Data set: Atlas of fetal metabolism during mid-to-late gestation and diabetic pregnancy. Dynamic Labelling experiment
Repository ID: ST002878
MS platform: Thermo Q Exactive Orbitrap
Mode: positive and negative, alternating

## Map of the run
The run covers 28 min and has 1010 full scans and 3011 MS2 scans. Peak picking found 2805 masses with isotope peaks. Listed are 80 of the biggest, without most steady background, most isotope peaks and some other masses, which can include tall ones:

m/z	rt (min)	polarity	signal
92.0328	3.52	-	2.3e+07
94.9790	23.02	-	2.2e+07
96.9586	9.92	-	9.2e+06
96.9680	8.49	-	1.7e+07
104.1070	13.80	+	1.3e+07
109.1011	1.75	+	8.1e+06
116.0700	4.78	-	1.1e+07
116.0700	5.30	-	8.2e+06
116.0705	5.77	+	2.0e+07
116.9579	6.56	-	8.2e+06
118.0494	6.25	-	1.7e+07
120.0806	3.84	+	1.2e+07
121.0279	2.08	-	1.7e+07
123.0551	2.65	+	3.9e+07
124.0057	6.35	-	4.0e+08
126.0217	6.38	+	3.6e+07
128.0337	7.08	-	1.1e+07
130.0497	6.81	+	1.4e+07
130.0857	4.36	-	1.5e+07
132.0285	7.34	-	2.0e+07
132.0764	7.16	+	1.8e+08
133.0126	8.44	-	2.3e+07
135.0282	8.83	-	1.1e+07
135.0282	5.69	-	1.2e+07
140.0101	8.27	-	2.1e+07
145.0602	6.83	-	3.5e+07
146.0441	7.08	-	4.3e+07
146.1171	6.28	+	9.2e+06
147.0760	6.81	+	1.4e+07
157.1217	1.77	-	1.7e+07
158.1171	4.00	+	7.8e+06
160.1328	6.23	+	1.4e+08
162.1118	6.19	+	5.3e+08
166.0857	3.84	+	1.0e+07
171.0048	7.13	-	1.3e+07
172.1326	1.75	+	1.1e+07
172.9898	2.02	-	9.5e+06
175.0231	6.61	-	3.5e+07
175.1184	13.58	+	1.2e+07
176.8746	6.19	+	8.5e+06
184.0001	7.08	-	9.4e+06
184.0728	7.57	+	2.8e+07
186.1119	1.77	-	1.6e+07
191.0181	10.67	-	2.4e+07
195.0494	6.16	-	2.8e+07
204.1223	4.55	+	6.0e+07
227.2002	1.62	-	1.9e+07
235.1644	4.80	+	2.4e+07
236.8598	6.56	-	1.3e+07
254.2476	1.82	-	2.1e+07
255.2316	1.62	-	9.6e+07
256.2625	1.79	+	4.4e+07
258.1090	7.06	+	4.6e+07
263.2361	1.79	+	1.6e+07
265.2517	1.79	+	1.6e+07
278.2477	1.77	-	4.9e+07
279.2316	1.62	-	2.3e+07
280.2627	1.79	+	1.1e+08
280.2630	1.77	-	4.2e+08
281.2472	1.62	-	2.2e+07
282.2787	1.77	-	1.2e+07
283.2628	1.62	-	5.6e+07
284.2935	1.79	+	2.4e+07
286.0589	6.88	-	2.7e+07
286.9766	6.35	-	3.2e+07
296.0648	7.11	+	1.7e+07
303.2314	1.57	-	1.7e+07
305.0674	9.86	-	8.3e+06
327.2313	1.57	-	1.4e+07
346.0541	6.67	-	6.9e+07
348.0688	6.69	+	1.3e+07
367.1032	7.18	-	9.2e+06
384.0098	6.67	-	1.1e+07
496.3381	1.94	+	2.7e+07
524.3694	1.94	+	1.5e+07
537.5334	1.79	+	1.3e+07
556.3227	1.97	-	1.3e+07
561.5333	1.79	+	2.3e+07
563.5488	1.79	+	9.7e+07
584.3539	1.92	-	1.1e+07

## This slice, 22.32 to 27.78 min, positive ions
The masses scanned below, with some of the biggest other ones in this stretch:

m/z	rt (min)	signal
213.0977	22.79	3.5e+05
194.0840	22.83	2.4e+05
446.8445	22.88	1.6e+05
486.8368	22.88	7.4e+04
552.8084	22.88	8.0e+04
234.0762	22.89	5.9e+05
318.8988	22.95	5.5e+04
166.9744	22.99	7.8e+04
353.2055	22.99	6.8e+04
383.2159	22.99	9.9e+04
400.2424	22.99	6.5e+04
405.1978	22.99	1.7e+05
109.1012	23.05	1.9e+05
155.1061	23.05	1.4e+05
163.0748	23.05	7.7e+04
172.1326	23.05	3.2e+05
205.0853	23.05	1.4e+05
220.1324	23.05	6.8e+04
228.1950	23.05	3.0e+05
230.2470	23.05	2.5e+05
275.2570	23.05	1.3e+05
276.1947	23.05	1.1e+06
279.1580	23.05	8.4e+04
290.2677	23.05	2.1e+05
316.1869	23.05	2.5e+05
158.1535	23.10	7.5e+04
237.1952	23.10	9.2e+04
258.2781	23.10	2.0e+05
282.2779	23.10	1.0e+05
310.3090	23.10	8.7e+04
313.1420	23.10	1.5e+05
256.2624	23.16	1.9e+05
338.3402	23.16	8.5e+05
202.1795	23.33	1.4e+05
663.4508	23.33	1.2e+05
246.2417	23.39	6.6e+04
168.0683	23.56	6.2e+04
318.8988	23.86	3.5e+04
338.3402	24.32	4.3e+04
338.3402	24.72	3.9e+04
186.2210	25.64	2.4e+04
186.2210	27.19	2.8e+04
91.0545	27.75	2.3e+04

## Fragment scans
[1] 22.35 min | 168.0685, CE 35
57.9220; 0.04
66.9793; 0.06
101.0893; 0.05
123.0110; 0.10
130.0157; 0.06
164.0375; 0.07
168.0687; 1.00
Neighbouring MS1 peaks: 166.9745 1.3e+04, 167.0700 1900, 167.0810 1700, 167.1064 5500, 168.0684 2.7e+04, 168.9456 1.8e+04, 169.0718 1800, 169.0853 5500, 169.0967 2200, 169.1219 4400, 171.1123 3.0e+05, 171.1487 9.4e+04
Ion formula probably C5H14NO3S+. Possibly formed in the source.

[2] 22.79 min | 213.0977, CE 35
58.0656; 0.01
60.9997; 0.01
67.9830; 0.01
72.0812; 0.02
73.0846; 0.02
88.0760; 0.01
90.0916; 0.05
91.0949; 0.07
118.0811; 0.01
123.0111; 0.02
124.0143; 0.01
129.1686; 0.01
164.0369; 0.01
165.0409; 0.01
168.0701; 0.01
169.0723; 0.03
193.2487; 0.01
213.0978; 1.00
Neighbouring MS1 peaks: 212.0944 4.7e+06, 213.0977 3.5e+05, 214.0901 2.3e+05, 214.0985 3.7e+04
Ion formula C7H18NO4S+; adduct and structure open. What was isolated is the M+1 isotope of that ion.

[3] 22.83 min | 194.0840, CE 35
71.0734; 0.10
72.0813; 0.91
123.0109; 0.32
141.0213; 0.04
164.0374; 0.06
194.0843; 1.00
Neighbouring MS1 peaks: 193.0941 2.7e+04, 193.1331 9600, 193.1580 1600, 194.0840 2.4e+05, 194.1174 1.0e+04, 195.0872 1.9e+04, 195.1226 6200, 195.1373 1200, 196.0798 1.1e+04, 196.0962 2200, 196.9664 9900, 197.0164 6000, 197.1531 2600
Ion formula probably C7H16NO3S+.
Assigned peaks:
- 72.0813 C4H10N+ (C3H6O3S lost)
- 123.0109 C3H7O3S+ (C4H9N lost)
- 164.0374 C5H10NO3S+ (C2H6 lost)
- 194.0843 C7H16NO3S+ (precursor)

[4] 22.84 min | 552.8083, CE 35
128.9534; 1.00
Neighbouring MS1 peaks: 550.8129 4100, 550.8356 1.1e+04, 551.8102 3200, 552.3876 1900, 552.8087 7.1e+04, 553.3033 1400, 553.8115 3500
Reads as inorganic or metal-containing ion.

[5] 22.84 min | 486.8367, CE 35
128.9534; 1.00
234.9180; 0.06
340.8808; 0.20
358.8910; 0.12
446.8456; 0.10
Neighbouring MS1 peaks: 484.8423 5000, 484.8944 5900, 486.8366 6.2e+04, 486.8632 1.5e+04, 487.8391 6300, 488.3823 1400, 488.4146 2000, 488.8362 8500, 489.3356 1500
Reads as inorganic or metal-containing ion.

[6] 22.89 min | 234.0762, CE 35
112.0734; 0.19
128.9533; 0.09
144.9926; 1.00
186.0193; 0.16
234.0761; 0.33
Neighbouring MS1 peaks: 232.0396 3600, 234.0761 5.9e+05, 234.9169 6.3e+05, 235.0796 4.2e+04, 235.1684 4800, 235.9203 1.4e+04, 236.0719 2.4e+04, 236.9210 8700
[M+Na]+ of C7H17NO4S; best candidate, uncertain: C[N+](C)(CCO)CCCS(=O)(=O)[O-]. Likely class: Organic sulfonic acids and derivatives.
Assigned peaks:
- 112.0734 C4H11NNaO+ (C3H6O3S lost)
- 144.9926 C3H6NaO3S+ (C4H11NO lost)
- 234.0761 C7H17NNaO4S+ (precursor)
Ranked candidates for C7H17NO4S [M+Na]+:
- C[N+](C)(CCO)CCCS(=O)(=O)[O-] 0.53
- not listed 0.47

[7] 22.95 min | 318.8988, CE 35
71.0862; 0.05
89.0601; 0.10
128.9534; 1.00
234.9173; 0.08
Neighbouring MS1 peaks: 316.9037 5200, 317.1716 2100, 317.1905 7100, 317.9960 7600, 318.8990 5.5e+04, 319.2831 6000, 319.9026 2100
Reads as inorganic or metal-containing ion.

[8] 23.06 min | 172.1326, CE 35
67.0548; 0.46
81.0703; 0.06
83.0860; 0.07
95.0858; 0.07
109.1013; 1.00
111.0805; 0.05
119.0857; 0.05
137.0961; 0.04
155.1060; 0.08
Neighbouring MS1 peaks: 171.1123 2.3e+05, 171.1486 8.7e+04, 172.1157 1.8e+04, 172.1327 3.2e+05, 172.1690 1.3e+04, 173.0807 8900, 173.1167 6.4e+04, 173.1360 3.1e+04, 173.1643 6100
Ion formula C9H18NO2+; adduct and structure open.
Assigned peaks:
- 67.0548 C5H7+ (C4H11NO2 lost)
- 81.0703 C6H9+ (C3H9NO2 lost)
- 83.0860 C6H11+ (C3H7NO2 lost)
- 95.0858 C7H11+ (C2H7NO2 lost)
- 109.1013 C8H13+ (CH5NO2 lost)
- 111.0805 C7H11O+ (C2H7NO lost)
- 119.0857 C9H11+ (2 H2O + NH3 lost)
- 137.0961 C9H13O+ (H2O + NH3 lost)
- 155.1060 C9H15O2+ (NH3 lost)

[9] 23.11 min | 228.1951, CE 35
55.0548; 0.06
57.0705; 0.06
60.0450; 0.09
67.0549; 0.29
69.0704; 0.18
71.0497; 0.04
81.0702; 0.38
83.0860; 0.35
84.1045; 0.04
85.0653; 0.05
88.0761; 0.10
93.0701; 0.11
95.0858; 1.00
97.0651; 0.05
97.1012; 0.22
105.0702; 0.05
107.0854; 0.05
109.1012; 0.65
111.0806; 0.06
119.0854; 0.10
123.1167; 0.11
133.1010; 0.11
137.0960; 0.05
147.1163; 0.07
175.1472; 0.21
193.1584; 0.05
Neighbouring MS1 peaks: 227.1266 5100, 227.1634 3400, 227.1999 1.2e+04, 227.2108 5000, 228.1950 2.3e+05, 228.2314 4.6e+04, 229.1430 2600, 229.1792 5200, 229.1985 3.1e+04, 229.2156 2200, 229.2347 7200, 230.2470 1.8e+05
Ion formula C13H26NO2+; adduct and structure open.
Assigned peaks:
- 55.0548 C4H7+ (C9H19NO2 lost)
- 57.0705 C4H9+ (C9H17NO2 lost)
- 60.0450 C2H6NO+ (C11H20O lost)
- 67.0549 C5H7+ (C8H19NO2 lost)
- 69.0704 C5H9+ (C8H17NO2 lost)
- 71.0497 C4H7O+ (C9H19NO lost)
- 81.0702 C6H9+ (C7H17NO2 lost)
- 83.0860 C6H11+ (C7H15NO2 lost)
- 85.0653 C5H9O+ (C8H17NO lost)
- 88.0761 C4H10NO+ (C9H16O lost)
- 93.0701 C7H9+
- 95.0858 C7H11+ (C6H15NO2 lost)
- 97.0651 C6H9O+ (C7H17NO lost)
- 97.1012 C7H13+ (C6H13NO2 lost)
- 105.0702 C8H9+
- 107.0854 C8H11+
- 109.1012 C8H13+ (C5H13NO2 lost)
- 111.0806 C7H11O+ (C6H15NO lost)
- 119.0854 C9H11+
- 123.1167 C9H15+ (C4H11NO2 lost)
- 133.1010 C10H13+
- 147.1163 C11H15+
- 175.1472 C13H19+ (2 H2O + NH3 lost)
- 193.1584 C13H21O+ (H2O + NH3 lost)

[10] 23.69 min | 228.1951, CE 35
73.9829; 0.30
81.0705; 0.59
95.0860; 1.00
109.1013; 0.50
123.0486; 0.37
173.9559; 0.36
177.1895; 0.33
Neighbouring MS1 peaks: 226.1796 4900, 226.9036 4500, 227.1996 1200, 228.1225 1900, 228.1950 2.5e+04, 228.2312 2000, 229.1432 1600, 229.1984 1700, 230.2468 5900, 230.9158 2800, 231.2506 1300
Ion formula C13H26NO2+; adduct and structure open.
Assigned peaks:
- 81.0705 C6H9+ (C7H17NO2 lost)
- 95.0860 C7H11+ (C6H15NO2 lost)
- 109.1013 C8H13+ (C5H13NO2 lost)

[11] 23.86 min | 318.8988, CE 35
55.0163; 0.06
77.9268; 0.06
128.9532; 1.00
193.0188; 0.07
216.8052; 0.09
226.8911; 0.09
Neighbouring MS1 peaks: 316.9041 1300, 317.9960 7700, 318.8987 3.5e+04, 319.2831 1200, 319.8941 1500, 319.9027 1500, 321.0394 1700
Reads as inorganic or metal-containing ion.

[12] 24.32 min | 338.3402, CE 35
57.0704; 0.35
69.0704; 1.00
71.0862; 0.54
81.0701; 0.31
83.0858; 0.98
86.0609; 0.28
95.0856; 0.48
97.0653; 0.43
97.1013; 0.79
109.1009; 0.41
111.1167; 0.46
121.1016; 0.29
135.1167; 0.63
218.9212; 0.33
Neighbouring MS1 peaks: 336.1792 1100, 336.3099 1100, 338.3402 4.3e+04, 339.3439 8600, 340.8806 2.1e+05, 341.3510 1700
[M+H]+ of C22H43NO. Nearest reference: FA 22:1 amide; the fit is partial. Belongs to fatty acid amide.
Assigned peaks:
- 57.0704 C4H9+
- 69.0704 C5H9+
- 71.0862 C5H11+
- 81.0701 C6H9+
- 83.0858 C6H11+
- 86.0609 C4H8NO+
- 95.0856 C7H11+
- 97.0653 C6H9O+
- 97.1013 C7H13+
- 109.1009 C8H13+
- 111.1167 C8H15+
- 121.1016 C9H13+
- 135.1167 C10H15+

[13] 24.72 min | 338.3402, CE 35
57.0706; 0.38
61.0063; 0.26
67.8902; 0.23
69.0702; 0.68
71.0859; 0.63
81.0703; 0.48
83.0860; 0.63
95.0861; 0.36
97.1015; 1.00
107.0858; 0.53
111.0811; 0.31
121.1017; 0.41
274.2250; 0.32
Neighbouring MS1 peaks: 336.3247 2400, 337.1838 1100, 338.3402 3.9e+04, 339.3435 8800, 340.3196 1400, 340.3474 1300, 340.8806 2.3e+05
Tentative: FA 22:1 amide (C22H43NO, [M+H]+).
Assigned peaks:
- 57.0706 C4H9+
- 69.0702 C5H9+
- 71.0859 C5H11+
- 81.0703 C6H9+
- 83.0860 C6H11+
- 95.0861 C7H11+
- 97.1015 C7H13+
- 107.0858 C8H11+
- 111.0811 C7H11O+
- 121.1017 C9H13+

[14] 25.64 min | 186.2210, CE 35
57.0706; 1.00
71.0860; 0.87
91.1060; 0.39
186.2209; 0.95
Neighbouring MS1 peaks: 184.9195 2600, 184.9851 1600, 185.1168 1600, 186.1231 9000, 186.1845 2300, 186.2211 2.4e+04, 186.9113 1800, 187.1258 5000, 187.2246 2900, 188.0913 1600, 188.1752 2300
Ion formula C12H28N+; adduct and structure open. Likely class: Organonitrogen compounds.
Assigned peaks:
- 57.0706 C4H9+ (C8H19N lost)
- 71.0860 C5H11+ (C7H17N lost)
- 186.2209 C12H28N+ (precursor)

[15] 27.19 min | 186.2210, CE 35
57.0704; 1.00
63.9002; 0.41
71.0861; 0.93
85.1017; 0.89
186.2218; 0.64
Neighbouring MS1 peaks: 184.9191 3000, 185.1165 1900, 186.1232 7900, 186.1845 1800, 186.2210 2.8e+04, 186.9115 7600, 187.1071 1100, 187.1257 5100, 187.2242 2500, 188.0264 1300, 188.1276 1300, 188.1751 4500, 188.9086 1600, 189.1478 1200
Ion formula C12H28N+; adduct and structure open. Likely class: Organonitrogen compounds.
Assigned peaks:
- 57.0704 C4H9+ (C8H19N lost)
- 71.0861 C5H11+ (C7H17N lost)
- 85.1017 C6H13+ (C6H15N lost)
- 186.2218 C12H28N+ (precursor)

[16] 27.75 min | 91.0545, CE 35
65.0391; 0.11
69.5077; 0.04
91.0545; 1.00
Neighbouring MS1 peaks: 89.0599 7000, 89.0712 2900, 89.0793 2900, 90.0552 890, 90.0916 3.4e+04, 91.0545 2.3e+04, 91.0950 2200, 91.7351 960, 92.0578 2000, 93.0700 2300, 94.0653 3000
Ion formula probably C7H7+. Possibly formed in the source.
Assigned peaks:
- 65.0391 C5H5+ (C2H2 lost)
- 91.0545 C7H7+ (precursor)

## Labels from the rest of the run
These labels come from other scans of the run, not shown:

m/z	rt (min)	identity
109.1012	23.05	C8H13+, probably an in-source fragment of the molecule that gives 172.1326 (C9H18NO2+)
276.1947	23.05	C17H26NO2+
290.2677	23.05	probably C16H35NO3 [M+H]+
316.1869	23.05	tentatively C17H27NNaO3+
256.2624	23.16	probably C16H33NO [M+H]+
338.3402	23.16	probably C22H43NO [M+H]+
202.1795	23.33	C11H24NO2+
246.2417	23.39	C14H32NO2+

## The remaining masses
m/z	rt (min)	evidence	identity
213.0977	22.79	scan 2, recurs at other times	perhaps an isotope peak of C7H18NO4S+ (perhaps background, or a peak's tail)
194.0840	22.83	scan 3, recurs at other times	tentatively C7H16NO3S+ (perhaps background, or a peak's tail)
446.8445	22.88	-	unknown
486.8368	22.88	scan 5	probably an inorganic or metal-containing ion
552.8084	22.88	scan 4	probably an inorganic or metal-containing ion
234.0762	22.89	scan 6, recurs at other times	tentatively C[N+](C)(CCO)CCCS(=O)(=O)[O-], C7H17NO4S [M+Na]+, usually a lab contaminant (perhaps background, or a peak's tail)
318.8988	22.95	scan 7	probably an inorganic or metal-containing ion
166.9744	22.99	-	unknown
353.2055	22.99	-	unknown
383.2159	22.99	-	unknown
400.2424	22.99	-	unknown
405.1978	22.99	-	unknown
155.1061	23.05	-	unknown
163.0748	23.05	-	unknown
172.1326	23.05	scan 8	C9H18NO2+
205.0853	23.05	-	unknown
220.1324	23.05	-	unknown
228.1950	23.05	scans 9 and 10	C13H26NO2+
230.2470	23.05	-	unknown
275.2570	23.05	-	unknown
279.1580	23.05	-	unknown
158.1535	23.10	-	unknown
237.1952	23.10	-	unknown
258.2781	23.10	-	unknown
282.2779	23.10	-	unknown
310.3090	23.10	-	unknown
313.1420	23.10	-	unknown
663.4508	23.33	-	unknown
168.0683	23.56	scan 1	tentatively C5H14NO3S+
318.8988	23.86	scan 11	probably an inorganic or metal-containing ion
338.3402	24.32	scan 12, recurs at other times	tentatively FA 22:1 amide or an isomer, C22H43NO [M+H]+, usually a lab contaminant (perhaps background, or a peak's tail)
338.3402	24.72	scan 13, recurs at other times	tentatively FA 22:1 amide or an isomer, C22H43NO [M+H]+, usually a lab contaminant (perhaps background, or a peak's tail)
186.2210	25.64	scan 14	C12H28N+
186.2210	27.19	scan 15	C12H28N+
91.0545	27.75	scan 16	tentatively C7H7+